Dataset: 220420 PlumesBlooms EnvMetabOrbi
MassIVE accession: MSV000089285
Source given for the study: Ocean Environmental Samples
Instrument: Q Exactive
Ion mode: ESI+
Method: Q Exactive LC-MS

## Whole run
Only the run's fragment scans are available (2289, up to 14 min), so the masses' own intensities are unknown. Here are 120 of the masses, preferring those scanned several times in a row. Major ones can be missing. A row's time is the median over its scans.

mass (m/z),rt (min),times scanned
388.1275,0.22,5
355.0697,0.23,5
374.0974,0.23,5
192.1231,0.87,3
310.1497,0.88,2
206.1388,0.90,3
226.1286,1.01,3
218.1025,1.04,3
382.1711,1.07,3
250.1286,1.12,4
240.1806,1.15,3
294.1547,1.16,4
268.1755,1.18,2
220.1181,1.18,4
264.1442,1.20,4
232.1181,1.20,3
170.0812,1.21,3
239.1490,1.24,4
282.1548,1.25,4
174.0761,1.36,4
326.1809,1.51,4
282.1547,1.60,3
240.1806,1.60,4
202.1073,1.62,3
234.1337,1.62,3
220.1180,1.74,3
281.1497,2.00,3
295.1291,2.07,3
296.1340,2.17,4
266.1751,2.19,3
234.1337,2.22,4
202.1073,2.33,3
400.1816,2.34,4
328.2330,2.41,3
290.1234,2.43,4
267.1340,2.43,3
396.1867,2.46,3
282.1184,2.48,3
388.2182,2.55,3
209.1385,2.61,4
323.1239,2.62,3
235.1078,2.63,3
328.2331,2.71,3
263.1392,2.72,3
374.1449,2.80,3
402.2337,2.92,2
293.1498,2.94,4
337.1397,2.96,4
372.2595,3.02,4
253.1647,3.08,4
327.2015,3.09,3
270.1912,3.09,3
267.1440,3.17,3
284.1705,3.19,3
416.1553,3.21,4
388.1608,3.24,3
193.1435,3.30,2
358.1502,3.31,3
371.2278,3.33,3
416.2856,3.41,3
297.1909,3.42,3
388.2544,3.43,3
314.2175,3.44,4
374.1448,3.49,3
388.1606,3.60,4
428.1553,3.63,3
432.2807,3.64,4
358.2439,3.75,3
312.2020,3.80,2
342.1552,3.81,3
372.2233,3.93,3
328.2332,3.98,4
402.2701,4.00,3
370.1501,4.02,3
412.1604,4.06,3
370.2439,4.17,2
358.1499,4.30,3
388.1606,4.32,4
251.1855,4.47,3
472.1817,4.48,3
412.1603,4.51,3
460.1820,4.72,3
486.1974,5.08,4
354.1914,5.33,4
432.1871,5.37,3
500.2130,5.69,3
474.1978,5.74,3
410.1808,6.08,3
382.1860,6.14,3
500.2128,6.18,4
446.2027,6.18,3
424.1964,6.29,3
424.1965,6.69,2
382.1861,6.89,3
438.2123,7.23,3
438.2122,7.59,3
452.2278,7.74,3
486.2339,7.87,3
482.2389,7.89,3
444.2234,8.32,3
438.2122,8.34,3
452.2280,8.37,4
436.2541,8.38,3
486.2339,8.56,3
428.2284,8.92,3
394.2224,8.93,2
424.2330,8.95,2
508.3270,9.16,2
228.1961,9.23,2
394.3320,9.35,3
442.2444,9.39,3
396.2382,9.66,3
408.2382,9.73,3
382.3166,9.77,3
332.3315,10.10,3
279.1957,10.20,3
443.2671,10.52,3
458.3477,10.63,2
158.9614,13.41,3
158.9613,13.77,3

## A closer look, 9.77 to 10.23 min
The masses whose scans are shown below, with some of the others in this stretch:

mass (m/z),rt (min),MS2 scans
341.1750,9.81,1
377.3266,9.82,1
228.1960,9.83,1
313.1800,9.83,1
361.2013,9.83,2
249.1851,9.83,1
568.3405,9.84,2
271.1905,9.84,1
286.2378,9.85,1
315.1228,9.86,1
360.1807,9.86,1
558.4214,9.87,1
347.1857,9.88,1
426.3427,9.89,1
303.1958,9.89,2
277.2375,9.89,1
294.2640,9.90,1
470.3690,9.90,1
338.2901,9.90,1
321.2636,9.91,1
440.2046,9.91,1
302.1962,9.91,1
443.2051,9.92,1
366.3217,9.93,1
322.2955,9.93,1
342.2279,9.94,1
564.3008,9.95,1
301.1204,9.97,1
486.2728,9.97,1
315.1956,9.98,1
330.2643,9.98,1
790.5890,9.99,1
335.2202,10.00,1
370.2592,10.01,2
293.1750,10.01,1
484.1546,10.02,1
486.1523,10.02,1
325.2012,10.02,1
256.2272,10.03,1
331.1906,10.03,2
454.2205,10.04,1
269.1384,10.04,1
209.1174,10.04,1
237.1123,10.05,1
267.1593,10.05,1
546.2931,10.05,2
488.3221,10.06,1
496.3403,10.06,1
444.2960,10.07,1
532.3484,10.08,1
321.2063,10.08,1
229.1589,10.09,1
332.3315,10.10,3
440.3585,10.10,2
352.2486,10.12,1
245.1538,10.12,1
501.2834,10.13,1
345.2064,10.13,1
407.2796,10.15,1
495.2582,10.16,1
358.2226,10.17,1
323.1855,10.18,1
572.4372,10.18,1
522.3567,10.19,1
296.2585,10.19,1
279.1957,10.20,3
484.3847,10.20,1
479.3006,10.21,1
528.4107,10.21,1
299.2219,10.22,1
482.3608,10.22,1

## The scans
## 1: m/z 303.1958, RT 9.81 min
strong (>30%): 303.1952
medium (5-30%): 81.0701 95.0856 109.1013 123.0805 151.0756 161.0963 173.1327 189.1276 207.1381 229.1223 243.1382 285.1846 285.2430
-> Ion formula C19H27O3+; adduct and structure open. Estimated probability 1.00.
Peaks: 81.0701 = C6H9+; 95.0856 = C7H11+; 109.1013 = C8H13+ loss of C11H14O3; 123.0805 = C8H11O+ loss of C11H16O2; 151.0756 = C9H11O2+ loss of C10H16O; 161.0963 = C11H13O+ loss of C8H14O2; 173.1327 = C13H17+ loss of C6H10O3; 189.1276 = C13H17O+ loss of C6H10O2; 207.1381 = C13H19O2+ loss of C6H8O; 229.1223 = C15H17O2+ loss of C4H10O; 243.1382 = C16H19O2+ loss of C3H8O; 285.1846 = C19H25O2+ loss of H2O; 303.1952 = C19H27O3+ precursor

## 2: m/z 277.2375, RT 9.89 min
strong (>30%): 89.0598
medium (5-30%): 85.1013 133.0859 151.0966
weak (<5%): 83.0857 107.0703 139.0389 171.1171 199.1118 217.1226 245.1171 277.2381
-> Ion formula C15H33O4+; adduct and structure open. Estimated probability 1.00. Likely class: Organooxygen compounds.
Peaks: 85.1013 = C6H13+ loss of C9H20O4; 107.0703 = C4H11O3+ loss of C11H22O; 151.0966 = C6H15O4+ loss of C9H18; 277.2381 = C15H33O4+ precursor

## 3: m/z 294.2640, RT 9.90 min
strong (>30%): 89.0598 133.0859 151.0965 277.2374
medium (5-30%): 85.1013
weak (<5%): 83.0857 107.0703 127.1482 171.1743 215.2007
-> C15H36NO4+; most likely C15H32O4 as [M+NH4]+. No structure assigned. Estimated probability 0.99. Likely class: Organooxygen compounds.
Ranked candidates for C15H32O4 [M+NH4]+: 0.45 2-[2-(2-nonoxyethoxy)ethoxy]ethanol, CCCCCCCCCOCCOCCOCCO; 0.04 2-[2-[2-(7-methyloctoxy)ethoxy]ethoxy]ethanol, CC(C)CCCCCCOCCOCCOCCO; 0.51 something else
Peaks: 85.1013 = C6H13+; 107.0703 = C4H11O3+ loss of C11H25NO; 151.0965 = C6H15O4+ loss of C9H21N; 277.2374 = C15H33O4+ loss of NH3

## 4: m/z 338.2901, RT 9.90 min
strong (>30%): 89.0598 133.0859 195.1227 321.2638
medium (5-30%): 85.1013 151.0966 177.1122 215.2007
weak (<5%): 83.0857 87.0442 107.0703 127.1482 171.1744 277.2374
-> C17H40NO5+; most likely C17H36O5 as [M+NH4]+. No structure assigned. Estimated probability 1.00. Likely class: Organooxygen compounds.
Ranked candidates for C17H36O5 [M+NH4]+: 0.34 2-[2-[2-(2-nonoxyethoxy)ethoxy]ethoxy]ethanol, CCCCCCCCCOCCOCCOCCOCCO; 0.06 2-[2-[2-[2-(7-methyloctoxy)ethoxy]ethoxy]ethoxy]ethanol, CC(C)CCCCCCOCCOCCOCCOCCO; 0.60 something else
Peaks: 85.1013 = C6H13+; 107.0703 = C4H11O3+; 151.0966 = C6H15O4+ loss of C11H25NO; 195.1227 = C8H19O5+ loss of C9H21N; 321.2638 = C17H37O5+ loss of NH3

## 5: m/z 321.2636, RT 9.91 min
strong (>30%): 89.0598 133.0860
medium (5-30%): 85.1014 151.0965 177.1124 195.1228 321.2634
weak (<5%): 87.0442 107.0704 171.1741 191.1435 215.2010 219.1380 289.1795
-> Appears at about the same time as scan 4, and together they fit one molecule, C17H36O5, as [M+NH4]+ there and [M+H]+ here. The ion is then C17H37O5+.
Peaks: 85.1014 = C6H13+; 107.0704 = C4H11O3+; 151.0965 = C6H15O4+ loss of C11H22O; 195.1228 = C8H19O5+ loss of C9H18; 321.2634 = C17H37O5+ precursor

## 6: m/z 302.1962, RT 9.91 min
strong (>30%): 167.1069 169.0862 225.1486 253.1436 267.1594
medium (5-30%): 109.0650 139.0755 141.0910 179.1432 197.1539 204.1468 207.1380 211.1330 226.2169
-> Ion formula C15H28NO5+; adduct and structure open. Estimated probability 1.00.
Peaks: 109.0650 = C7H9O+ loss of C8H19NO4; 139.0755 = C8H11O2+ loss of C7H17NO3; 141.0910 = C8H13O2+ loss of C7H15NO3; 167.1069 = C10H15O2+ loss of C5H13NO3; 169.0862 = C9H13O3+ loss of C6H15NO2; 179.1432 = C12H19O+ loss of C3H9NO4; 197.1539 = C12H21O2+ loss of C3H7NO3; 207.1380 = C13H19O2+; 211.1330 = C12H19O3+ loss of C3H9NO2; 225.1486 = C13H21O3+ loss of C2H7NO2; 253.1436 = C14H21O4+; 267.1594 = C15H23O4+ loss of H2O + NH3

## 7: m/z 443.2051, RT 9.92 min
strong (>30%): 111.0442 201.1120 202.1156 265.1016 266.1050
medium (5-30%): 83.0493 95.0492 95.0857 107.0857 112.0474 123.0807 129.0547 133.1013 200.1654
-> Low-mass fragments fit 133.1013 C10H13+, 129.0547 C6H9O3+, 123.0807 C8H11O+, 111.0442 C6H7O2+, 107.0857 C8H11+, 95.0857 C7H11+, 95.0492 C6H7O+, 83.0493 C5H7O+.

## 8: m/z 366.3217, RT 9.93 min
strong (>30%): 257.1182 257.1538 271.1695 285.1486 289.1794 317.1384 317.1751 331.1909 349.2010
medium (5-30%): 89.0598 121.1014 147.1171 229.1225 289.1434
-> Low-mass fragments fit 147.1171 C11H15+, 121.1014 C9H13+, 89.0598 C4H9O2+. Commonly read as 89.0598 (polyethylene glycol unit), though other structures fit.

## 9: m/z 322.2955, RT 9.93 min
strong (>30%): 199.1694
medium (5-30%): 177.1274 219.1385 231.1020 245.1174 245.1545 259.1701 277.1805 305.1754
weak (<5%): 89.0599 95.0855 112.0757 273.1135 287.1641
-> Tentative composition C17H40NO4+. The call may need more than this one scan. Much of the strong signal is not assigned to this ion.

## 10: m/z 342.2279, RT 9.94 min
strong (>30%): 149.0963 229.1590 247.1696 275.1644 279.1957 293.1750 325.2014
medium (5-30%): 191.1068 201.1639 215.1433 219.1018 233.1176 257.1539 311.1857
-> C18H32NO5+; most likely C18H28O5 as [M+NH4]+. No structure assigned. Estimated probability 0.99.
Peaks: 149.0963 = C10H13O+ loss of C8H19NO4; 201.1639 = C15H21+; 215.1433 = C15H19O+; 229.1590 = C16H21O+; 247.1696 = C16H23O2+; 257.1539 = C17H21O2+; 275.1644 = C17H23O3+; 279.1957 = C17H27O3+ loss of CH5NO2; 293.1750 = C17H25O4+; 311.1857 = C17H27O5+ loss of CH5N; 325.2014 = C18H29O5+ loss of NH3

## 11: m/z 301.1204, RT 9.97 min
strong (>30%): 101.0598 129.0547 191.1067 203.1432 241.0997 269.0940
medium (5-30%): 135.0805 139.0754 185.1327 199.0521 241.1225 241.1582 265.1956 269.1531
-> Probably not a sample metabolite as such: calcium adduct ion, CaC12H23NO5+. Estimated probability 0.57.

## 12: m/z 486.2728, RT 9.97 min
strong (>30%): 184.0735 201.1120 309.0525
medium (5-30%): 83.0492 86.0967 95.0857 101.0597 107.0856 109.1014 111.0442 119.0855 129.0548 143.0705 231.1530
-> Low-mass fragments fit 143.0705 C7H11O3+, 129.0548 C6H9O3+, 119.0855 C9H11+, 111.0442 C6H7O2+, 109.1014 C8H13+, 107.0856 C8H11+, 101.0597 C5H9O2+, 95.0857 C7H11+, 86.0967 C5H12N+, 83.0492 C5H7O+.

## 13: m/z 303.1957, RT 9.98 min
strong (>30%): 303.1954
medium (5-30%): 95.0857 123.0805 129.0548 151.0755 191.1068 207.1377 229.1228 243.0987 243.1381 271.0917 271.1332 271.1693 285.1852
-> Ion formula C19H27O3+; adduct and structure open. Estimated probability 1.00.
Peaks: 95.0857 = C7H11+; 123.0805 = C8H11O+ loss of C11H16O2; 129.0548 = C6H9O3+ loss of C13H18; 151.0755 = C9H11O2+ loss of C10H16O; 191.1068 = C12H15O2+ loss of C7H12O; 207.1377 = C13H19O2+ loss of C6H8O; 229.1228 = C15H17O2+ loss of C4H10O; 243.1381 = C16H19O2+ loss of C3H8O; 271.1693 = C18H23O2+ loss of CH4O; 285.1852 = C19H25O2+ loss of H2O; 303.1954 = C19H27O3+ precursor

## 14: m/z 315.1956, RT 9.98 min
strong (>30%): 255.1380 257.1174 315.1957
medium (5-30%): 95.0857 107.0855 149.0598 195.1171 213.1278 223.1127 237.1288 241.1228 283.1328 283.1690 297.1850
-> Ion formula C20H27O3+; adduct and structure open. Estimated probability 1.00.
Peaks: 95.0857 = C7H11+; 107.0855 = C8H11+; 149.0598 = C9H9O2+ loss of C11H18O; 195.1171 = C15H15+ loss of C5H12O3; 213.1278 = C15H17O+ loss of C5H10O2; 241.1228 = C16H17O2+ loss of C4H10O; 255.1380 = C17H19O2+ loss of C3H8O; 257.1174 = C16H17O3+ loss of C4H10; 283.1690 = C19H23O2+ loss of CH4O; 297.1850 = C20H25O2+ loss of H2O; 315.1957 = C20H27O3+ precursor

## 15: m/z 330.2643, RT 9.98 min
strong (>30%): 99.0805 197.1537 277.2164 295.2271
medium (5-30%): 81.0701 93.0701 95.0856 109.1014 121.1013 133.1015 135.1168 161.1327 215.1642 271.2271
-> C18H36NO4+; most likely C18H32O4 as [M+NH4]+. No structure assigned. Estimated probability 0.95.
Peaks: 81.0701 = C6H9+; 93.0701 = C7H9+; 95.0856 = C7H11+; 99.0805 = C6H11O+; 109.1014 = C8H13+; 121.1013 = C9H13+; 133.1015 = C10H13+; 135.1168 = C10H15+; 161.1327 = C12H17+; 197.1537 = C12H21O2+ loss of C6H15NO2; 215.1642 = C12H23O3+ loss of C6H13NO; 271.2271 = C16H31O3+ loss of C2H5NO; 277.2164 = C18H29O2+ loss of 2 H2O + NH3; 295.2271 = C18H31O3+ loss of H2O + NH3

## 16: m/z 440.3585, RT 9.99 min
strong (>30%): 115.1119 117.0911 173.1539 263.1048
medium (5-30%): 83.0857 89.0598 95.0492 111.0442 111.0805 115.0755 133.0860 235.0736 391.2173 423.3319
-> C22H50NO7+; most likely C22H46O7 as [M+NH4]+. No structure assigned. Estimated probability 0.94.
Peaks: 83.0857 = C6H11+; 89.0598 = C4H9O2+; 95.0492 = C6H7O+; 111.0442 = C6H7O2+; 111.0805 = C7H11O+; 115.0755 = C6H11O2+; 115.1119 = C7H15O+; 117.0911 = C6H13O2+; 133.0860 = C6H13O3+; 173.1539 = C10H21O2+; 423.3319 = C22H47O7+ loss of NH3

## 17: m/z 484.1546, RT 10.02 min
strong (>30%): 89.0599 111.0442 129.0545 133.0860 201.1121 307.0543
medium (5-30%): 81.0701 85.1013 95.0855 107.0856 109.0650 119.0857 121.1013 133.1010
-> Low-mass fragments fit 133.1010 C10H13+, 133.0860 C6H13O3+, 129.0545 C6H9O3+, 121.1013 C9H13+, 119.0857 C9H11+, 111.0442 C6H7O2+, 109.0650 C7H9O+, 107.0856 C8H11+, 95.0855 C7H11+, 89.0599 C4H9O2+, 85.1013 C6H13+, 81.0701 C6H9+. Commonly read as 133.0860 (polyethylene glycol unit), 89.0599 (polyethylene glycol unit), though other structures fit.

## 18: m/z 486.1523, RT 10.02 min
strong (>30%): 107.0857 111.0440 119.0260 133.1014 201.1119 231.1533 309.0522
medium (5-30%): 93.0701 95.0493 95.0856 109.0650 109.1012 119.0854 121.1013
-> Candidate ion formulas, none certain: C21H29NO10P+ 0.28. Low-mass fragments fit 133.1014 C10H13+, 121.1013 C9H13+, 119.0854 C9H11+, 111.0440 C6H7O2+, 109.1012 C8H13+, 109.0650 C7H9O+, 107.0857 C8H11+, 95.0856 C7H11+, 95.0493 C6H7O+, 93.0701 C7H9+.

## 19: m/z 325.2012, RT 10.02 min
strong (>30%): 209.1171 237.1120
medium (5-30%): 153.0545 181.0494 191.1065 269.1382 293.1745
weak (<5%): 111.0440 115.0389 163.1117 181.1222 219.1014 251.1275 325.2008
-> Elutes with scan 10, and together they fit one molecule, C18H28O5, as [M+NH4]+ there and [M+H]+ here. That would make the ion C18H29O5+.
Peaks: 111.0440 = C6H7O2+; 153.0545 = C8H9O3+ loss of C10H20O2; 181.0494 = C9H9O4+ loss of C9H20O; 191.1065 = C12H15O2+ loss of C6H14O3; 209.1171 = C12H17O3+ loss of C6H12O2; 237.1120 = C13H17O4+ loss of C5H12O; 269.1382 = C14H21O5+ loss of C4H8; 293.1745 = C17H25O4+ loss of CH4O; 325.2008 = C18H29O5+ precursor

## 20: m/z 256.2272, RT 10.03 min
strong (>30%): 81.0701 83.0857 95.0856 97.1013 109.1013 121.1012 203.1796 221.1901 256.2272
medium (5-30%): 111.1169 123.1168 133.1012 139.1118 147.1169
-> Ion formula C15H30NO2+; adduct and structure open. Estimated probability 0.99.
Peaks: 81.0701 = C6H9+ loss of C9H21NO2; 83.0857 = C6H11+ loss of C9H19NO2; 95.0856 = C7H11+ loss of C8H19NO2; 97.1013 = C7H13+ loss of C8H17NO2; 109.1013 = C8H13+ loss of C7H17NO2; 111.1169 = C8H15+ loss of C7H15NO2; 121.1012 = C9H13+; 123.1168 = C9H15+ loss of C6H15NO2; 133.1012 = C10H13+; 139.1118 = C9H15O+ loss of C6H15NO; 203.1796 = C15H23+ loss of 2 H2O + NH3; 221.1901 = C15H25O+ loss of H2O + NH3; 256.2272 = C15H30NO2+ precursor

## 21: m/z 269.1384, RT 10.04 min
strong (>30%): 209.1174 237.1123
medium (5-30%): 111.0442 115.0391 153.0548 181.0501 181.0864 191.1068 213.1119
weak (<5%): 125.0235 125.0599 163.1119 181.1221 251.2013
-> Ion formula C14H21O5+; adduct and structure open. Estimated probability 1.00.
Peaks: 111.0442 = C6H7O2+ loss of C8H14O3; 115.0391 = C5H7O3+ loss of C9H14O2; 153.0548 = C8H9O3+ loss of C6H12O2; 181.0501 = C9H9O4+ loss of C5H12O; 181.0864 = C10H13O3+ loss of C4H8O2; 181.1221 = C11H17O2+ loss of C3H4O3; 191.1068 = C12H15O2+ loss of C2H6O3; 209.1174 = C12H17O3+ loss of C2H4O2; 213.1119 = C11H17O4+ loss of C3H4O; 237.1123 = C13H17O4+ loss of CH4O

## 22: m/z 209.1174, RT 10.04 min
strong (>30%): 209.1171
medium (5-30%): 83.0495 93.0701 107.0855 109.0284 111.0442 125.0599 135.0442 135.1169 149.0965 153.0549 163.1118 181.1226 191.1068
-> Ion formula C12H17O3+; adduct and structure open. Estimated probability 1.00.
Peaks: 83.0495 = C5H7O+ loss of C7H10O2; 93.0701 = C7H9+ loss of C5H8O3; 107.0855 = C8H11+ loss of C4H6O3; 109.0284 = C6H5O2+ loss of C6H12O; 111.0442 = C6H7O2+ loss of C6H10O; 125.0599 = C7H9O2+ loss of C5H8O; 135.0442 = C8H7O2+ loss of C4H10O; 135.1169 = C10H15+ loss of C2H2O3; 149.0965 = C10H13O+ loss of C2H4O2; 153.0549 = C8H9O3+ loss of C4H8; 163.1118 = C11H15O+ loss of CH2O2; 181.1226 = C11H17O2+ loss of CO; 191.1068 = C12H15O2+ loss of H2O; 209.1171 = C12H17O3+ precursor

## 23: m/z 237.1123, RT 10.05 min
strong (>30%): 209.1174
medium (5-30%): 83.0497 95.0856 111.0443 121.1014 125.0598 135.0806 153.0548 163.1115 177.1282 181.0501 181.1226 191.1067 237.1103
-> Ion formula C13H17O4+; adduct and structure open. Estimated probability 0.99.
Peaks: 83.0497 = C5H7O+ loss of C8H10O3; 95.0856 = C7H11+ loss of C6H6O4; 111.0443 = C6H7O2+ loss of C7H10O2; 121.1014 = C9H13+ loss of C4H4O4; 125.0598 = C7H9O2+ loss of C6H8O2; 135.0806 = C9H11O+ loss of C4H6O3; 153.0548 = C8H9O3+ loss of C5H8O; 163.1115 = C11H15O+ loss of C2H2O3; 181.0501 = C9H9O4+ loss of C4H8; 181.1226 = C11H17O2+ loss of C2O2; 191.1067 = C12H15O2+ loss of CH2O2; 209.1174 = C12H17O3+ loss of CO; 237.1103 = C13H17O4+ precursor

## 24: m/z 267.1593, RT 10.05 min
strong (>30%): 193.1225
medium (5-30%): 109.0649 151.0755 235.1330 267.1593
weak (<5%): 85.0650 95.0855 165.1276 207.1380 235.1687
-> Ion formula C15H23O4+; adduct and structure open. Estimated probability 1.00.
Peaks: 109.0649 = C7H9O+ loss of C8H14O3; 151.0755 = C9H11O2+ loss of C6H12O2; 193.1225 = C12H17O2+ loss of C3H6O2; 235.1330 = C14H19O3+ loss of CH4O; 267.1593 = C15H23O4+ precursor

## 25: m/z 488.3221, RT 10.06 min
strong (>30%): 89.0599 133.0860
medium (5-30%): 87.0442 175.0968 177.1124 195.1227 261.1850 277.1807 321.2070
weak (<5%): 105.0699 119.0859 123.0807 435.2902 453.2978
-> Tentative composition C25H46NO8+. Estimated probability 0.64.
Peaks: 87.0442 = C4H7O2+; 89.0599 = C4H9O2+; 133.0860 = C6H13O3+; 175.0968 = C8H15O4+; 177.1124 = C8H17O4+; 195.1227 = C8H19O5+; 261.1850 = C17H25O2+

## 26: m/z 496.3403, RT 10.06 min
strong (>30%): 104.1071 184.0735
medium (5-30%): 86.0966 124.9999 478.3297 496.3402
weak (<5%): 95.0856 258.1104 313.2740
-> Fragments are those of a lysophosphatidylcholine. Mass fits LPC 16:0, C24H50NO7P, as [M+H]+.
Peaks: 86.0966 = C5H12N+; 104.1071 = C5H14NO+; 124.9999 = C2H6O4P+; 184.0735 = C5H15NO4P+; 478.3297 = C24H49NO6P+ loss of H2O; 496.3402 = C24H51NO7P+ precursor

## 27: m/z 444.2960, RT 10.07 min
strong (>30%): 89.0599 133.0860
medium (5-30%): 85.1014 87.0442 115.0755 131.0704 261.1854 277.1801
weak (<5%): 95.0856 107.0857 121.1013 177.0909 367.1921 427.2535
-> Tentative composition C23H42NO7+. The call may need more than this one scan. Estimated probability 0.73.
Peaks: 85.1014 = C6H13+; 87.0442 = C4H7O2+; 89.0599 = C4H9O2+; 115.0755 = C6H11O2+; 131.0704 = C6H11O3+; 133.0860 = C6H13O3+; 177.0909 = C11H13O2+

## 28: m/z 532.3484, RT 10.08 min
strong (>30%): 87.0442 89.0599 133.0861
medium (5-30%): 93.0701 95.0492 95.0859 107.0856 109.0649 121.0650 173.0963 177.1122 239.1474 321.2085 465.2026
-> Tentative composition C27H50NO9+. Estimated probability 0.81.
Peaks: 87.0442 = C4H7O2+; 89.0599 = C4H9O2+; 93.0701 = C7H9+; 95.0492 = C6H7O+; 95.0859 = C7H11+; 107.0856 = C8H11+; 109.0649 = C7H9O+; 121.0650 = C8H9O+; 133.0861 = C6H13O3+; 173.0963 = C12H13O+; 177.1122 = C8H17O4+

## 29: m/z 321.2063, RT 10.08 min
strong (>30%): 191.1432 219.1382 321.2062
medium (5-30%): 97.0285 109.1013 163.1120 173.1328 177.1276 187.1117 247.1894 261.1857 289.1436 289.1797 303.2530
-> Ion formula C19H29O4+; adduct and structure open. Estimated probability 1.00.
Peaks: 97.0285 = C5H5O2+; 109.1013 = C8H13+; 163.1120 = C11H15O+ loss of C8H14O3; 173.1328 = C13H17+ loss of C6H12O4; 177.1276 = C12H17O+ loss of C7H12O3; 187.1117 = C13H15O+ loss of C6H14O3; 191.1432 = C13H19O+ loss of C6H10O3; 219.1382 = C14H19O2+ loss of C5H10O2; 261.1857 = C17H25O2+ loss of C2H4O2; 289.1797 = C18H25O3+ loss of CH4O; 321.2062 = C19H29O4+ precursor

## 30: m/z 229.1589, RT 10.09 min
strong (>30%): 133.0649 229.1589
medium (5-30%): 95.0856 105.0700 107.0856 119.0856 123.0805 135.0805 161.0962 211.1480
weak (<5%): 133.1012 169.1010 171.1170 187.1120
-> Ion formula C16H21O+; adduct and structure open. Estimated probability 0.99.
Peaks: 95.0856 = C7H11+ loss of C9H10O; 105.0700 = C8H9+ loss of C8H12O; 107.0856 = C8H11+ loss of C8H10O; 119.0856 = C9H11+ loss of C7H10O; 123.0805 = C8H11O+ loss of C8H10; 133.0649 = C9H9O+ loss of C7H12; 133.1012 = C10H13+ loss of C6H8O; 135.0805 = C9H11O+ loss of C7H10; 161.0962 = C11H13O+ loss of C5H8; 187.1120 = C13H15O+ loss of C3H6; 211.1480 = C16H19+ loss of H2O; 229.1589 = C16H21O+ precursor

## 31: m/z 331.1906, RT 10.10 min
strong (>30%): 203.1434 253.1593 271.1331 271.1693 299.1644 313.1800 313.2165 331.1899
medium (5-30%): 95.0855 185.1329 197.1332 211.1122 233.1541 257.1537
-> Ion formula C20H27O4+; adduct and structure open. Estimated probability 0.99.
Peaks: 95.0855 = C7H11+; 185.1329 = C14H17+ loss of C6H10O4; 197.1332 = C15H17+ loss of C5H10O4; 203.1434 = C14H19O+ loss of C6H8O3; 211.1122 = C15H15O+ loss of C5H12O3; 233.1541 = C15H21O2+ loss of C5H6O2; 253.1593 = C18H21O+ loss of C2H6O3; 257.1537 = C17H21O2+ loss of C3H6O2; 271.1331 = C17H19O3+ loss of C3H8O; 271.1693 = C18H23O2+ loss of C2H4O2; 299.1644 = C19H23O3+ loss of CH4O; 313.1800 = C20H25O3+ loss of H2O; 331.1899 = C20H27O4+ precursor

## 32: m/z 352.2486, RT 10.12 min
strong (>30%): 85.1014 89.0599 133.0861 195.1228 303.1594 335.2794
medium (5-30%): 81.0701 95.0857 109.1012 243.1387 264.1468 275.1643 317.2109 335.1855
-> C20H34NO4+; most likely C20H30O4 as [M+NH4]+. No structure assigned. Estimated probability 0.99.
Peaks: 81.0701 = C6H9+; 85.1014 = C6H13+; 95.0857 = C7H11+; 109.1012 = C8H13+; 275.1643 = C17H23O3+; 317.2109 = C20H29O3+ loss of H2O + NH3

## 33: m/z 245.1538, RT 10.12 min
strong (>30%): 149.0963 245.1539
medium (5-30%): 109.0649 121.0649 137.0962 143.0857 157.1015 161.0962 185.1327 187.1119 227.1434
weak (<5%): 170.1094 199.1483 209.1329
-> Ion formula C16H21O2+; adduct and structure open. Estimated probability 1.00.
Peaks: 109.0649 = C7H9O+ loss of C9H12O; 121.0649 = C8H9O+ loss of C8H12O; 137.0962 = C9H13O+ loss of C7H8O; 143.0857 = C11H11+ loss of C5H10O2; 149.0963 = C10H13O+ loss of C6H8O; 157.1015 = C12H13+ loss of C4H8O2; 161.0962 = C11H13O+ loss of C5H8O; 170.1094 = C13H14+•; 185.1327 = C14H17+ loss of C2H4O2; 187.1119 = C13H15O+ loss of C3H6O; 199.1483 = C15H19+ loss of CH2O2; 209.1329 = C16H17+ loss of 2 H2O; 227.1434 = C16H19O+ loss of H2O; 245.1539 = C16H21O2+ precursor

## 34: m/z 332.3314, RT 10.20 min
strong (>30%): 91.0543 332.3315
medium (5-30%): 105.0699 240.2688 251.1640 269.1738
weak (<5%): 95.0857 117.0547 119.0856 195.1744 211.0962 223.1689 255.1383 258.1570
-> Ion formula C23H42N+; adduct and structure open. Estimated probability 0.99. Likely class: Benzene and substituted derivatives.
Peaks: 91.0543 = C7H7+; 95.0857 = C7H11+; 105.0699 = C8H9+; 119.0856 = C9H11+; 240.2688 = C16H34N+ loss of C7H8; 332.3315 = C23H42N+ precursor

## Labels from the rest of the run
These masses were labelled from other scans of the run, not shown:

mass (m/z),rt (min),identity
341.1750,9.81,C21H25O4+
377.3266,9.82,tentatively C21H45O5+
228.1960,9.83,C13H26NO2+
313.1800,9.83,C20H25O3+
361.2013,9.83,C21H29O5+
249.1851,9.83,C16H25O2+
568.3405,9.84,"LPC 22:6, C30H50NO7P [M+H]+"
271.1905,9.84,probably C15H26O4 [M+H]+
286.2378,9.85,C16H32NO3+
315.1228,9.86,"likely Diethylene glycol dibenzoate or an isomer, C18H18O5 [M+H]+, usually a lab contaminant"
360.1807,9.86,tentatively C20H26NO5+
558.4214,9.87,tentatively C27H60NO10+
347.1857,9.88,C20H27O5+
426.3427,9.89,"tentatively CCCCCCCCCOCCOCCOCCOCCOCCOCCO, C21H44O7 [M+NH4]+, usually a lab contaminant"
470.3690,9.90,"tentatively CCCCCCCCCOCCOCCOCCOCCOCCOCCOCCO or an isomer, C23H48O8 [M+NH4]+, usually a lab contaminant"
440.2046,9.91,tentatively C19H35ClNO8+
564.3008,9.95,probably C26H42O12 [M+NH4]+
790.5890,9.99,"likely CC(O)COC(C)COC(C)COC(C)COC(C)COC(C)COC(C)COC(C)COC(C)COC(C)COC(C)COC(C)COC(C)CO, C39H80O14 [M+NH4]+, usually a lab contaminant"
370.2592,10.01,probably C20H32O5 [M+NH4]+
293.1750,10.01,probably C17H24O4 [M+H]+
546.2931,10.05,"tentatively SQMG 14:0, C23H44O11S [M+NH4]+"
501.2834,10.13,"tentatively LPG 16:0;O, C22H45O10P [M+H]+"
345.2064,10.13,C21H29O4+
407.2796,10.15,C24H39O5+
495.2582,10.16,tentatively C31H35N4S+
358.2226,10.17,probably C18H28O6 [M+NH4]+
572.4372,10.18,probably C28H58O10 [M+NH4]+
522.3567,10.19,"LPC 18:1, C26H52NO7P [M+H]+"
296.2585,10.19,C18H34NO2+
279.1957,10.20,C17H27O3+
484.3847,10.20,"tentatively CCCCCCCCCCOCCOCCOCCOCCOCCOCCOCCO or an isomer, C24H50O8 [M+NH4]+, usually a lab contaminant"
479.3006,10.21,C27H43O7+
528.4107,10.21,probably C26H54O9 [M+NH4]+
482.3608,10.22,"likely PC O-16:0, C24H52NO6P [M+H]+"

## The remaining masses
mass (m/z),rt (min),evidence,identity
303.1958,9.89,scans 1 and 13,C19H27O3+
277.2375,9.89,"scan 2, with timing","probably [M+H]+ of the molecule that gives 294.2640 (C15H32O4), in a PEG-type series, so probably a contaminant"
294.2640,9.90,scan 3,"probably C15H32O4 [M+NH4]+, in a PEG-type series, so probably a contaminant"
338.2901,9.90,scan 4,"probably C17H36O5 [M+NH4]+, in a PEG-type series, so probably a contaminant"
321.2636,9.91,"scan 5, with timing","probably [M+H]+ of the molecule that gives 338.2901 (C17H36O5), in a PEG-type series, so probably a contaminant"
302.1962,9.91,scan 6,C15H28NO5+
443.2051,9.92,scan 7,no label
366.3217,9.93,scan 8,no label
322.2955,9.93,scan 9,tentatively C17H40NO4+ (the spectrum may be mixed)
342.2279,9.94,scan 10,probably C18H28O5 [M+NH4]+
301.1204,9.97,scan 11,probably a calcium adduct ion
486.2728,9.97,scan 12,no label
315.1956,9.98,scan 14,C20H27O3+
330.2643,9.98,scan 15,probably C18H32O4 [M+NH4]+
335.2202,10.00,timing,probably [M+Na]+ of the molecule that gives 330.2643 (C18H32O4)
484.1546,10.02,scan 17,no label
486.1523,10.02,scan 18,no label
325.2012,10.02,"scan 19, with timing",probably [M+H]+ of the molecule that gives 342.2279 (C18H28O5)
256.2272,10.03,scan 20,C15H30NO2+
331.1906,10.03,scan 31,C20H27O4+
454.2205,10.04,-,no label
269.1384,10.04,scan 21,C14H21O5+
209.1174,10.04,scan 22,C12H17O3+
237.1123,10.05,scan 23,C13H17O4+
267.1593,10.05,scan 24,C15H23O4+
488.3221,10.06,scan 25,tentatively C25H46NO8+
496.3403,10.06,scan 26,"LPC 16:0, C24H50NO7P [M+H]+"
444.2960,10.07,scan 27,tentatively C23H42NO7+
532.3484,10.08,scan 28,tentatively C27H50NO9+
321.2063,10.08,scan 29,C19H29O4+
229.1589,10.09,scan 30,C16H21O+
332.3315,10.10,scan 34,C23H42N+
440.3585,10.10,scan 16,probably C22H46O7 [M+NH4]+
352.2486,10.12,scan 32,probably C20H30O4 [M+NH4]+
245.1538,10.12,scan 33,C16H21O2+
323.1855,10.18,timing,probably [M+H-H2O]+ of the molecule that gives 358.2226 (C18H28O6)
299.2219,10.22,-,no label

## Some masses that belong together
- At 9.90 min, 2 masses probably come from one molecule, C15H32O4, in a PEG-type series, so probably a contaminant: 294.2640 [M+NH4]+ and 277.2375 [M+H]+.
- At 9.90 min, 2 masses probably come from one molecule, C17H36O5, in a PEG-type series, so probably a contaminant: 338.2901 [M+NH4]+ and 321.2636 [M+H]+.
- At 9.94 min, 2 masses probably come from one molecule, C18H28O5: 342.2279 [M+NH4]+ and 325.2012 [M+H]+.
- At 9.98 min, 2 masses probably come from one molecule, C18H32O4: 330.2643 [M+NH4]+ and 335.2202 [M+Na]+.
- At 10.17 min, 2 masses probably come from one molecule, C18H28O6: 358.2226 [M+NH4]+ and 323.1855 [M+H-H2O]+.